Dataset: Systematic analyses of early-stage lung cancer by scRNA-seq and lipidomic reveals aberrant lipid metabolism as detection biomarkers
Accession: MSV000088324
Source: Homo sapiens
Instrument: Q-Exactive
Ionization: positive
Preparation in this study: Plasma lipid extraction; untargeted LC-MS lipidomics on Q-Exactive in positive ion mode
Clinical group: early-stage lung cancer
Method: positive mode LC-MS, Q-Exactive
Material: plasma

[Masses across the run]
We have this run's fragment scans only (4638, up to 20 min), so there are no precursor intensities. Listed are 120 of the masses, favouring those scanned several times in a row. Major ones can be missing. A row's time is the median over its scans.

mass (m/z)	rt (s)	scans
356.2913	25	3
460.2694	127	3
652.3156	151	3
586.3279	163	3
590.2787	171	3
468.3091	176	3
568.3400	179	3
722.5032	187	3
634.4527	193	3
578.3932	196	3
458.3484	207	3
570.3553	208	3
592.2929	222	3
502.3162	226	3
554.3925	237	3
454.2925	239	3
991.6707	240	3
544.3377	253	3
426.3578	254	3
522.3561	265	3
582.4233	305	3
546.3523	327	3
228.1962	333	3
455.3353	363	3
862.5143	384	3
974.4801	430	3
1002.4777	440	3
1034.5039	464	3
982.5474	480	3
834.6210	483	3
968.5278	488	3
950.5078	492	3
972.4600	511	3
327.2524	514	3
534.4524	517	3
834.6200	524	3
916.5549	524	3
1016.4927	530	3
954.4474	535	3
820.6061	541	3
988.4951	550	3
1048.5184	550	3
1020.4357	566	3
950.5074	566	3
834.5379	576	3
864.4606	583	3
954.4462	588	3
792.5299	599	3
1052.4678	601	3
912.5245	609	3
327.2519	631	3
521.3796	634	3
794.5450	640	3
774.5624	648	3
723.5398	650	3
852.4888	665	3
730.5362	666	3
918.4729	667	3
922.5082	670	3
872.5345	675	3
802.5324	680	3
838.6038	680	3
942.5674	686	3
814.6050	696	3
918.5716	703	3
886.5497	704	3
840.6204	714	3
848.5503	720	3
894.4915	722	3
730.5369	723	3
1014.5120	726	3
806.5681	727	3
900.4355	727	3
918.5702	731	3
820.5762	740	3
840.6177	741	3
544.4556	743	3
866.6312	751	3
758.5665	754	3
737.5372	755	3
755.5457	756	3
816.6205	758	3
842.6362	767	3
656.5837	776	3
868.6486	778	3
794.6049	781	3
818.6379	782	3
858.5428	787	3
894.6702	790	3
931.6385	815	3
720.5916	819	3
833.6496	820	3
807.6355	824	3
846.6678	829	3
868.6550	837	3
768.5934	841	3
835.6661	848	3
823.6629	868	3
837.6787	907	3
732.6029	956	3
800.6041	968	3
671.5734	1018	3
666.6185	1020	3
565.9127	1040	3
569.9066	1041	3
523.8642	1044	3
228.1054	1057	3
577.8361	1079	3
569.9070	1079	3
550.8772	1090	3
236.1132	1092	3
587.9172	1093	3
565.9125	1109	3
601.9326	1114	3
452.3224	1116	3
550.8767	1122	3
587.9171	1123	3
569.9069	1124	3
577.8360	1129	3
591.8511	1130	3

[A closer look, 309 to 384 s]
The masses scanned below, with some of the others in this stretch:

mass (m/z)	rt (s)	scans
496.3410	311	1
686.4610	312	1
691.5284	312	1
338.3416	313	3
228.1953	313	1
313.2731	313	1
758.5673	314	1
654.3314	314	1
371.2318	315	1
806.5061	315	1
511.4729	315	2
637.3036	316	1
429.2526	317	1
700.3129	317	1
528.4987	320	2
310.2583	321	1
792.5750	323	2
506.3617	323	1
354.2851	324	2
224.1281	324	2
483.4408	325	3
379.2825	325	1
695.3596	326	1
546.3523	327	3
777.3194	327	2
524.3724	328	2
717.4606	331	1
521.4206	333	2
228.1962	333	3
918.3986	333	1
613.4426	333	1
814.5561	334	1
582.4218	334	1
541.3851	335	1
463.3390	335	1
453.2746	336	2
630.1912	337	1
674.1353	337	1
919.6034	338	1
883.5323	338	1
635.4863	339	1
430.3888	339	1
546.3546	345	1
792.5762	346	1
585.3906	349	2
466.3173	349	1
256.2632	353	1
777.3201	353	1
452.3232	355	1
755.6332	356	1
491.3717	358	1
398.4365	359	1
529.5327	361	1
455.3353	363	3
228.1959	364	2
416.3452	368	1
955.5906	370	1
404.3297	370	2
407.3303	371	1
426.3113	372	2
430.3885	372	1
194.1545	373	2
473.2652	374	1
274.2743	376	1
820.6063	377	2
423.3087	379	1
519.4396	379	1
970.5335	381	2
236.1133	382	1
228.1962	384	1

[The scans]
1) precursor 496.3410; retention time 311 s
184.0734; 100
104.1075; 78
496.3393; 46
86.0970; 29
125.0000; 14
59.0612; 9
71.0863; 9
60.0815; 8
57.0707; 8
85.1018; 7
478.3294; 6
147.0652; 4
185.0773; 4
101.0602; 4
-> [M+H]+ of LPC 16:0, C24H50NO7P (rule-based lipid annotation).
Peaks: 496.3393 precursor | 478.3294 C24H49NO6P+ (loss of H2O) | 184.0734 C5H15NO4P+ | 147.0652 C6H11O4+ | 125.0000 C2H6O4P+ | 104.1075 C5H14NO+ | 86.0970 C5H12N+ | 85.1018 C6H13+ | 71.0863 C5H11+ | 60.0815 C3H10N+ | 57.0707 C4H9+

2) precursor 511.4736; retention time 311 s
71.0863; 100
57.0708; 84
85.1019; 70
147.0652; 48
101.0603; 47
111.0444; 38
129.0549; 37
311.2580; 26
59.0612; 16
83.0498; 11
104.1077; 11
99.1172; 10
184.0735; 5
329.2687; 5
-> Ion formula C32H63O4+; adduct and structure open.
Peaks: 329.2687 C19H37O4+ | 311.2580 C19H35O3+ | 147.0652 C6H11O4+ | 129.0549 C6H9O3+ | 111.0444 C6H7O2+ | 101.0603 C5H9O2+ | 99.1172 C7H15+ | 85.1019 C6H13+ | 83.0498 C5H7O+ | 71.0863 C5H11+ | 57.0708 C4H9+

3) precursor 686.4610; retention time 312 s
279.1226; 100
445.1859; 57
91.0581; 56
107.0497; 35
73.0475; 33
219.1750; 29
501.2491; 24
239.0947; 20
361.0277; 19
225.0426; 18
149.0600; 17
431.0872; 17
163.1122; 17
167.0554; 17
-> Ion formula C40H64NO8+; adduct and structure open. A better scan would help confirm this.
Peaks: 501.2491 C28H37O8+ | 445.1859 C24H29O8+ | 279.1226 C15H19O5+ | 219.1750 C15H23O+ | 167.0554 C5H11O6+ | 163.1122 C11H15O+ | 149.0600 C9H9O2+ | 107.0497 C7H7O+

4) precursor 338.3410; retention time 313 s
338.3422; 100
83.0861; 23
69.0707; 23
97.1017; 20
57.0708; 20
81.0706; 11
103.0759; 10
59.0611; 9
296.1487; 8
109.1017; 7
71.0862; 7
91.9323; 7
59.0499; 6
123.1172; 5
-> Ion formula C22H44NO+; adduct and structure open.
Peaks: 338.3422 precursor | 123.1172 C9H15+ | 109.1017 C8H13+ | 97.1017 C7H13+ | 83.0861 C6H11+ | 81.0706 C6H9+ | 71.0862 C5H11+ | 69.0707 C5H9+ | 59.0499 C3H7O+ | 57.0708 C4H9+

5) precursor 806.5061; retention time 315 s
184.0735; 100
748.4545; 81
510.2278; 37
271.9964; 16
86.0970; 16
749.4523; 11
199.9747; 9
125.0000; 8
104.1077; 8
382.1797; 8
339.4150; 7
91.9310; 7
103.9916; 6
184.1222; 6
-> Low-mass fragments fit 104.1077 C5H14NO+, 86.0970 C5H12N+.

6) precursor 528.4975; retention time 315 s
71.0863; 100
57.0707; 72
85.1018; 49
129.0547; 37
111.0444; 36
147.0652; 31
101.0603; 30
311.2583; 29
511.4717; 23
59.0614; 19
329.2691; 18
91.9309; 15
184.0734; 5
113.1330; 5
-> C32H66NO4+; most likely C32H62O4 as [M+NH4]+. No structure assigned.
Peaks: 511.4717 C32H63O4+ (loss of NH3) | 329.2691 C19H37O4+ | 147.0652 C6H11O4+ | 129.0547 C6H9O3+ | 113.1330 C8H17+ | 111.0444 C6H7O2+ | 101.0603 C5H9O2+ | 85.1018 C6H13+ | 71.0863 C5H11+ | 57.0707 C4H9+
Ranked candidates for C32H62O4 [M+NH4]+: bis(11-methyldodecyl) hexanedioate, CC(C)CCCCCCCCCCOC(=O)CCCCC(=O)OCCCCCCCCCCC(C)C: 23% | ditridecyl hexanedioate, CCCCCCCCCCCCCOC(=O)CCCCC(=O)OCCCCCCCCCCCCC: 6% | bis(3-butylnonyl) hexanedioate, CCCCCCC(CCCC)CCOC(=O)CCCCC(=O)OCCC(CCCC)CCCCCC: 5% | none of these: 66%

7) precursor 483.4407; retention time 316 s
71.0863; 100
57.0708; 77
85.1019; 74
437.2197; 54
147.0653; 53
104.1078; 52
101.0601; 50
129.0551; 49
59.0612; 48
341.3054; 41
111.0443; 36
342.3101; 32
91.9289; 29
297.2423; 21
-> C30H59O4+; most likely C30H58O4 as [M+H]+. No structure assigned.
Peaks: 341.3054 C21H41O3+ | 297.2423 C18H33O3+ | 147.0653 C6H11O4+ | 129.0551 C6H9O3+ | 111.0443 C6H7O2+ | 101.0601 C5H9O2+ | 85.1019 C6H13+ | 71.0863 C5H11+ | 57.0708 C4H9+
Ranked candidates for C30H58O4 [M+H]+: bis(10-methylundecyl) hexanedioate, CC(C)CCCCCCCCCOC(=O)CCCCC(=O)OCCCCCCCCCC(C)C: 9% | didodecyl hexanedioate, CCCCCCCCCCCCOC(=O)CCCCC(=O)OCCCCCCCCCCCC: 8% | bis(2-ethyldecyl) hexanedioate, CCCCCCCCC(CC)COC(=O)CCCCC(=O)OCC(CC)CCCCCCCC: 4% | bis(2-butyloctyl) hexanedioate, CCCCCCC(CCCC)COC(=O)CCCCC(=O)OCC(CCCC)CCCCCC: 3% | none of these: 76%

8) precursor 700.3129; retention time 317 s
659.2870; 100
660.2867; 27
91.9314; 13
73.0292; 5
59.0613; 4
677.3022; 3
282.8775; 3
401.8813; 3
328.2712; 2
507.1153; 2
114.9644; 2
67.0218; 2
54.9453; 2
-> No confident match or formula.

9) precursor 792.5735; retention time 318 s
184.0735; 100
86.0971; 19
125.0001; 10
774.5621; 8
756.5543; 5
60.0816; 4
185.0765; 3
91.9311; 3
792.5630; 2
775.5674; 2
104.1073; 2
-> [M+H]+ of PC 34:1;O2, C42H82NO10P.
Peaks: 774.5621 C42H81NO9P+ (loss of H2O) | 756.5543 C42H79NO8P+ (loss of 2 H2O) | 184.0735 C5H15NO4P+ | 125.0001 C2H6O4P+ | 86.0971 C5H12N+

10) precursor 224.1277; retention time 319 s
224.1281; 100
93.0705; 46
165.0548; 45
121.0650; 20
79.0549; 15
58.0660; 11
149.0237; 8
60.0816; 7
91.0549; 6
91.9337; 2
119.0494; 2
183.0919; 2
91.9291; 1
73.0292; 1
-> Ion formula C12H18NO3+; adduct and structure open.
Peaks: 224.1281 precursor | 165.0548 C9H9O3+ (loss of C3H9N) | 121.0650 C8H9O+ | 93.0705 C7H9+ | 91.0549 C7H7+ | 79.0549 C6H7+ | 60.0816 C3H10N+ | 58.0660 C3H8N+
Ranked candidates for C12H18NO3 [M]+: tyrosine betaine, C[N+](C)(C)C(Cc1ccc(O)cc1)C(=O)O: 10% | C[N+](C)(C)CC(OC(=O)O)c1ccccc1 (in silico): 5% | none of these: 85%

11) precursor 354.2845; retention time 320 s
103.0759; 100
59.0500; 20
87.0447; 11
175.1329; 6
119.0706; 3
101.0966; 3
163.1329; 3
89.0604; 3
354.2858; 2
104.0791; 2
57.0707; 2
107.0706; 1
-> C17H40NO6+; most likely C17H36O6 as [M+NH4]+. No structure assigned.
Peaks: 354.2858 precursor | 175.1329 C9H19O3+ | 103.0759 C5H11O2+ | 87.0447 C4H7O2+ | 59.0500 C3H7O+
Ranked candidates for C17H36O6 [M+NH4]+: CCCCOCCOCCOCOCCOCCOCCCC: 42% | none of these: 58%

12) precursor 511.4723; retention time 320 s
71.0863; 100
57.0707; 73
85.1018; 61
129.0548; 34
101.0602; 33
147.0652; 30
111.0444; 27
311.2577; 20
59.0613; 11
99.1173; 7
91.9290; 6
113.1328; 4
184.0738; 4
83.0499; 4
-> Ion formula C32H63O4+; adduct and structure open.
Peaks: 311.2577 C19H35O3+ | 147.0652 C6H11O4+ | 129.0548 C6H9O3+ | 113.1328 C8H17+ | 111.0444 C6H7O2+ | 101.0602 C5H9O2+ | 99.1173 C7H15+ | 85.1018 C6H13+ | 71.0863 C5H11+ | 57.0707 C4H9+

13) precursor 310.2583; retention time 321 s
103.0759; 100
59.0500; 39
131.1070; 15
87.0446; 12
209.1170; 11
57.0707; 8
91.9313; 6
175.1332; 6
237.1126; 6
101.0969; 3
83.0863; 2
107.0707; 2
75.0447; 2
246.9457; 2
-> C15H36NO5+; most likely C15H32O5 as [M+NH4]+. No structure assigned.
Peaks: 131.1070 C7H15O2+ | 103.0759 C5H11O2+ | 87.0446 C4H7O2+ | 59.0500 C3H7O+ | 57.0707 C4H9+
Ranked candidates for C15H32O5 [M+NH4]+: CCCCOCCOCCOCOCCOCCCC (in silico): 19% | none of these: 81%

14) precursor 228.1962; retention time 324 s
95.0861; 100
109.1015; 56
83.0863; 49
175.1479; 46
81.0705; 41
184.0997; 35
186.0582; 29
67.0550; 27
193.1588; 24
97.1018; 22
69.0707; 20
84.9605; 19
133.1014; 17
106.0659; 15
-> Ion formula C13H26NO2+; adduct and structure open.
Peaks: 193.1588 C13H21O+ (loss of H2O + NH3) | 175.1479 C13H19+ (loss of 2 H2O + NH3) | 133.1014 C10H13+ | 109.1015 C8H13+ | 106.0659 C7H8N+ | 97.1018 C7H13+ | 95.0861 C7H11+ | 83.0863 C6H11+ | 81.0705 C6H9+ | 69.0707 C5H9+ | 67.0550 C5H7+

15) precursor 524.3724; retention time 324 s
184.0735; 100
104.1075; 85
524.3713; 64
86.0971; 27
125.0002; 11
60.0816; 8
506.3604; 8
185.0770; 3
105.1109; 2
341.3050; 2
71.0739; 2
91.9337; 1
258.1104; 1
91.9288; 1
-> Lipid: LPC 18:0 (C26H54NO7P, [M+H]+).
Peaks: 524.3713 precursor | 506.3604 C26H53NO6P+ (loss of H2O) | 184.0735 C5H15NO4P+ | 125.0002 C2H6O4P+ | 104.1075 C5H14NO+ | 86.0971 C5H12N+ | 60.0816 C3H10N+

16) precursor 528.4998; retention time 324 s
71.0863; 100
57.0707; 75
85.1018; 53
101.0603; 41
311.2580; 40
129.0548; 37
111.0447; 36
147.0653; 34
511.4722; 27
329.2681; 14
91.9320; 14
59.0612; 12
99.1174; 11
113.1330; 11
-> C32H66NO4+; most likely C32H62O4 as [M+NH4]+. No structure assigned.
Peaks: 511.4722 C32H63O4+ (loss of NH3) | 329.2681 C19H37O4+ | 147.0653 C6H11O4+ | 129.0548 C6H9O3+ | 113.1330 C8H17+ | 111.0447 C6H7O2+ | 101.0603 C5H9O2+ | 99.1174 C7H15+ | 85.1018 C6H13+ | 71.0863 C5H11+ | 57.0707 C4H9+
Ranked candidates for C32H62O4 [M+NH4]+: bis(11-methyldodecyl) hexanedioate, CC(C)CCCCCCCCCCOC(=O)CCCCC(=O)OCCCCCCCCCCC(C)C: 23% | ditridecyl hexanedioate, CCCCCCCCCCCCCOC(=O)CCCCC(=O)OCCCCCCCCCCCCC: 6% | bis(3-butylnonyl) hexanedioate, CCCCCCC(CCCC)CCOC(=O)CCCCC(=O)OCCC(CCCC)CCCCCC: 5% | none of these: 66%

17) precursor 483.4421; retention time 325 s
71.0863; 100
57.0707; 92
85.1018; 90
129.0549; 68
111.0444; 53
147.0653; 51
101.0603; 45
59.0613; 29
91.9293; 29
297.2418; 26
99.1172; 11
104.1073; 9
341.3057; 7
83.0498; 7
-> C30H59O4+; most likely C30H58O4 as [M+H]+. No structure assigned. Class: Fatty Acyls.
Peaks: 341.3057 C21H41O3+ | 297.2418 C18H33O3+ | 147.0653 C6H11O4+ | 129.0549 C6H9O3+ | 111.0444 C6H7O2+ | 101.0603 C5H9O2+ | 99.1172 C7H15+ | 85.1018 C6H13+ | 83.0498 C5H7O+ | 71.0863 C5H11+ | 57.0707 C4H9+
Ranked candidates for C30H58O4 [M+H]+: bis(10-methylundecyl) hexanedioate, CC(C)CCCCCCCCCOC(=O)CCCCC(=O)OCCCCCCCCCC(C)C: 24% | didodecyl hexanedioate, CCCCCCCCCCCCOC(=O)CCCCC(=O)OCCCCCCCCCCCC: 9% | bis(2-ethyldecyl) hexanedioate, CCCCCCCCC(CC)COC(=O)CCCCC(=O)OCC(CC)CCCCCCCC: 5% | bis(2-butyloctyl) hexanedioate, CCCCCCC(CCCC)COC(=O)CCCCC(=O)OCC(CCCC)CCCCCC: 4% | none of these: 58%

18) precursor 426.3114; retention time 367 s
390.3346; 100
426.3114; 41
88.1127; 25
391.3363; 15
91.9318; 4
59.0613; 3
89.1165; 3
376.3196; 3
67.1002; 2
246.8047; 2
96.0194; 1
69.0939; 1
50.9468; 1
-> Mass differences fit HCl to 390.3346. Low-mass fragments fit 88.1127 C5H14N+.

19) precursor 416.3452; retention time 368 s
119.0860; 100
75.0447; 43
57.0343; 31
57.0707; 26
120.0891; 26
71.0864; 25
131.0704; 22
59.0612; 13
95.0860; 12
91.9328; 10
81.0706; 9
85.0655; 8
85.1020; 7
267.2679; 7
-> Tentative composition C24H47O5+.

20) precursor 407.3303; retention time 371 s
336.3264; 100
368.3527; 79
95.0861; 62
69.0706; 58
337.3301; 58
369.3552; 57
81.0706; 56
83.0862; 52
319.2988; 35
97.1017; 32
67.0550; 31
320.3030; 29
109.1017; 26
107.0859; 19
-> Low-mass fragments fit 109.1017 C8H13+, 107.0859 C8H11+, 97.1017 C7H13+, 95.0861 C7H11+, 83.0862 C6H11+, 81.0706 C6H9+, 69.0706 C5H9+, 67.0550 C5H7+.

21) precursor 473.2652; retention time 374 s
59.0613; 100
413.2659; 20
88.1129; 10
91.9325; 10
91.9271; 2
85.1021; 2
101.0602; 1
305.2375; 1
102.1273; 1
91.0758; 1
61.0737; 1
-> Low-mass fragments fit 88.1129 C5H14N+, 59.0613 C2H7N2+. Candidate ion formulas, none certain: C26H37N2O6+ 0.16.

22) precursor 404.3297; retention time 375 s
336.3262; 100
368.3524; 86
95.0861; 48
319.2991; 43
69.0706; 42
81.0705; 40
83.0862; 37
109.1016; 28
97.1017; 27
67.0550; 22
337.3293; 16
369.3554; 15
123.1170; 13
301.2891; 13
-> Tentative composition C23H47ClNO2+.
Peaks: 368.3524 C23H46NO2+ (loss of HCl) | 336.3262 C22H42NO+ | 123.1170 C9H15+ | 109.1016 C8H13+ | 97.1017 C7H13+ | 95.0861 C7H11+ | 83.0862 C6H11+ | 81.0705 C6H9+ | 69.0706 C5H9+ | 67.0550 C5H7+

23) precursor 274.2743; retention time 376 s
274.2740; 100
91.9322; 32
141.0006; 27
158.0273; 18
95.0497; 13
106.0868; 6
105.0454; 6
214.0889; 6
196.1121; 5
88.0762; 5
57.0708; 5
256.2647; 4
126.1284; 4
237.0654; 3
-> Ion formula C16H36NO2+; adduct and structure open.

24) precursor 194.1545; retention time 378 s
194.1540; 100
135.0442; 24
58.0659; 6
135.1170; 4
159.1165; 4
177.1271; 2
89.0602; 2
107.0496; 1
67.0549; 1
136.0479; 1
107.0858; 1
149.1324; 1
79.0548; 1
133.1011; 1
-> C12H20NO+; most likely C12H19NO as [M+H]+. No structure assigned.

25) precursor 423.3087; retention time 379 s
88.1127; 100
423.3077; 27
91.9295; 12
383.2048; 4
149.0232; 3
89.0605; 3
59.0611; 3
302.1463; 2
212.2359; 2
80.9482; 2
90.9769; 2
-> Ion formula C23H44NaO5+; adduct and structure open. This ion alone may not settle the call. Some main peaks are unassigned, so the spectrum may be mixed.

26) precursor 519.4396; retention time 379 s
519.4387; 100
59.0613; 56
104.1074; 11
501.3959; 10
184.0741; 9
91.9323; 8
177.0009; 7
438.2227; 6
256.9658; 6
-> Ion formula C31H60NaO4+; adduct and structure open. This ion alone may not settle the call.

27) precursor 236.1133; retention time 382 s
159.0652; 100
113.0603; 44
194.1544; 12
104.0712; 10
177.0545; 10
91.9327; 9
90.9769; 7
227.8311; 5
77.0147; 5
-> [M+NH4]+ of C9H14O6; probably triacetin, CC(=O)OCC(COC(C)=O)OC(C)=O or a near isomer.
Peaks: 159.0652 C7H11O4+ (loss of C2H7NO2) | 113.0603 C6H9O2+
Ranked candidates for C9H14O6 [M+NH4]+: triacetin, CC(=O)OCC(COC(C)=O)OC(C)=O: 40% | 1,1-diacetyloxypropan-2-yl acetate, CC(=O)OC(C)C(OC(C)=O)OC(C)=O: 4% | none of these: 56%

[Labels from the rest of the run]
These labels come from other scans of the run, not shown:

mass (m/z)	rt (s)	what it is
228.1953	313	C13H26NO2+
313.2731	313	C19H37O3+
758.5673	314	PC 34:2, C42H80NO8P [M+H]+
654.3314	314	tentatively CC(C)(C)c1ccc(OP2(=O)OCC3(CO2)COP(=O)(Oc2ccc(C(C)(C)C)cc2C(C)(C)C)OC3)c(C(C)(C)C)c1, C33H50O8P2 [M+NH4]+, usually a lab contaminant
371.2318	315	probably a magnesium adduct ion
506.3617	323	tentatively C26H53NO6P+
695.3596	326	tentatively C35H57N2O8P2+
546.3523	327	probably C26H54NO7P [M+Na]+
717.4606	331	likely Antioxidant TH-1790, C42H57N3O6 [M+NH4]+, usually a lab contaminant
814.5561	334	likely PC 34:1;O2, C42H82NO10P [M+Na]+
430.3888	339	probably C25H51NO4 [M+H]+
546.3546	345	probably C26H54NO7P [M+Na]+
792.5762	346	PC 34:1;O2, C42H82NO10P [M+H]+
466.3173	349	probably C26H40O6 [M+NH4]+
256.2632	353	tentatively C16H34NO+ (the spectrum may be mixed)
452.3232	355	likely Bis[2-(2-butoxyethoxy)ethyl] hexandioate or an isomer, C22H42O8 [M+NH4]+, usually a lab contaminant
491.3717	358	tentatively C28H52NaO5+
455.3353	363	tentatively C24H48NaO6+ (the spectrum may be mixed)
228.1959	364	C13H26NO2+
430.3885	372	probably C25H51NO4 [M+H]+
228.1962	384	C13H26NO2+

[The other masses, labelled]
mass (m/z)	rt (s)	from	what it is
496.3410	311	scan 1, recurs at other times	LPC 16:0, C24H50NO7P [M+H]+ (perhaps background, or a peak's tail)
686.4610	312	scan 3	probably C40H64NO8+
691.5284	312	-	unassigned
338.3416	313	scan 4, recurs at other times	C22H44NO+ (perhaps background, or a peak's tail)
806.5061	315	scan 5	unassigned
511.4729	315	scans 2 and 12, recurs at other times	C32H63O4+ (perhaps background, or a peak's tail)
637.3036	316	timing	probably [M+H]+ of the molecule that gives 654.3314 (C33H50O8P2), usually a lab contaminant
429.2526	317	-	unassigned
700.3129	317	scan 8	unassigned
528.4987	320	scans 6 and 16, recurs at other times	probably C32H62O4 [M+NH4]+ (perhaps background, or a peak's tail)
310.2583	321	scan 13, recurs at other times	probably C15H32O5 [M+NH4]+ (perhaps background, or a peak's tail)
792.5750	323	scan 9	PC 34:1;O2, C42H82NO10P [M+H]+
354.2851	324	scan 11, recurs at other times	probably C17H36O6 [M+NH4]+ (perhaps background, or a peak's tail)
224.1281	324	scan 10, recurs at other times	C12H18NO3+ (perhaps background, or a peak's tail)
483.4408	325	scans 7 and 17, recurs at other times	probably C30H58O4 [M+H]+ (perhaps background, or a peak's tail)
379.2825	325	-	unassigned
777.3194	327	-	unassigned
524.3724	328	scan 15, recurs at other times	LPC 18:0, C26H54NO7P [M+H]+ (perhaps background, or a peak's tail)
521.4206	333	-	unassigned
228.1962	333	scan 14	C13H26NO2+
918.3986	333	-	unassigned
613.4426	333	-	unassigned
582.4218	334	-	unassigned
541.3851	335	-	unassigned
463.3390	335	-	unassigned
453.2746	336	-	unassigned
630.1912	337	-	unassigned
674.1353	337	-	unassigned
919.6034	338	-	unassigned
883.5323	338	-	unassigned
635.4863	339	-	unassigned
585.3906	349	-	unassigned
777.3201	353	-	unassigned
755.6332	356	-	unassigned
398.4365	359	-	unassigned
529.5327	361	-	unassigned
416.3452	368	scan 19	perhaps an isotope peak of C24H47O5+
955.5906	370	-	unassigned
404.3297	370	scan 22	tentatively C23H47ClNO2+
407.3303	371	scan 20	unassigned
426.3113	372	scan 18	unassigned
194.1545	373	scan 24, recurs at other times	probably C12H19NO [M+H]+ (perhaps background, or a peak's tail)
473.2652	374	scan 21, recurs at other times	unassigned (perhaps background, or a peak's tail)
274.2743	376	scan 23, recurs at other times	probably C16H36NO2+ (perhaps background, or a peak's tail)
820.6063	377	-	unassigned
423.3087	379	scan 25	probably C23H44NaO5+ (the spectrum may be mixed)
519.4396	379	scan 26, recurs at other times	probably C31H60NaO4+ (perhaps background, or a peak's tail)
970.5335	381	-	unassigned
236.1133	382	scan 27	likely triacetin or an isomer, C9H14O6 [M+NH4]+

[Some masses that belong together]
- At 314 s, 2 masses probably come from one molecule, tentatively CC(C)(C)c1ccc(OP2(=O)OCC3(CO2)COP(=O)(Oc2ccc(C(C)(C)C)cc2C(C)(C)C)OC3)c(C(C)(C)C)c1 (C33H50O8P2), usually a lab contaminant: 654.3314 [M+NH4]+ and 637.3036 [M+H]+.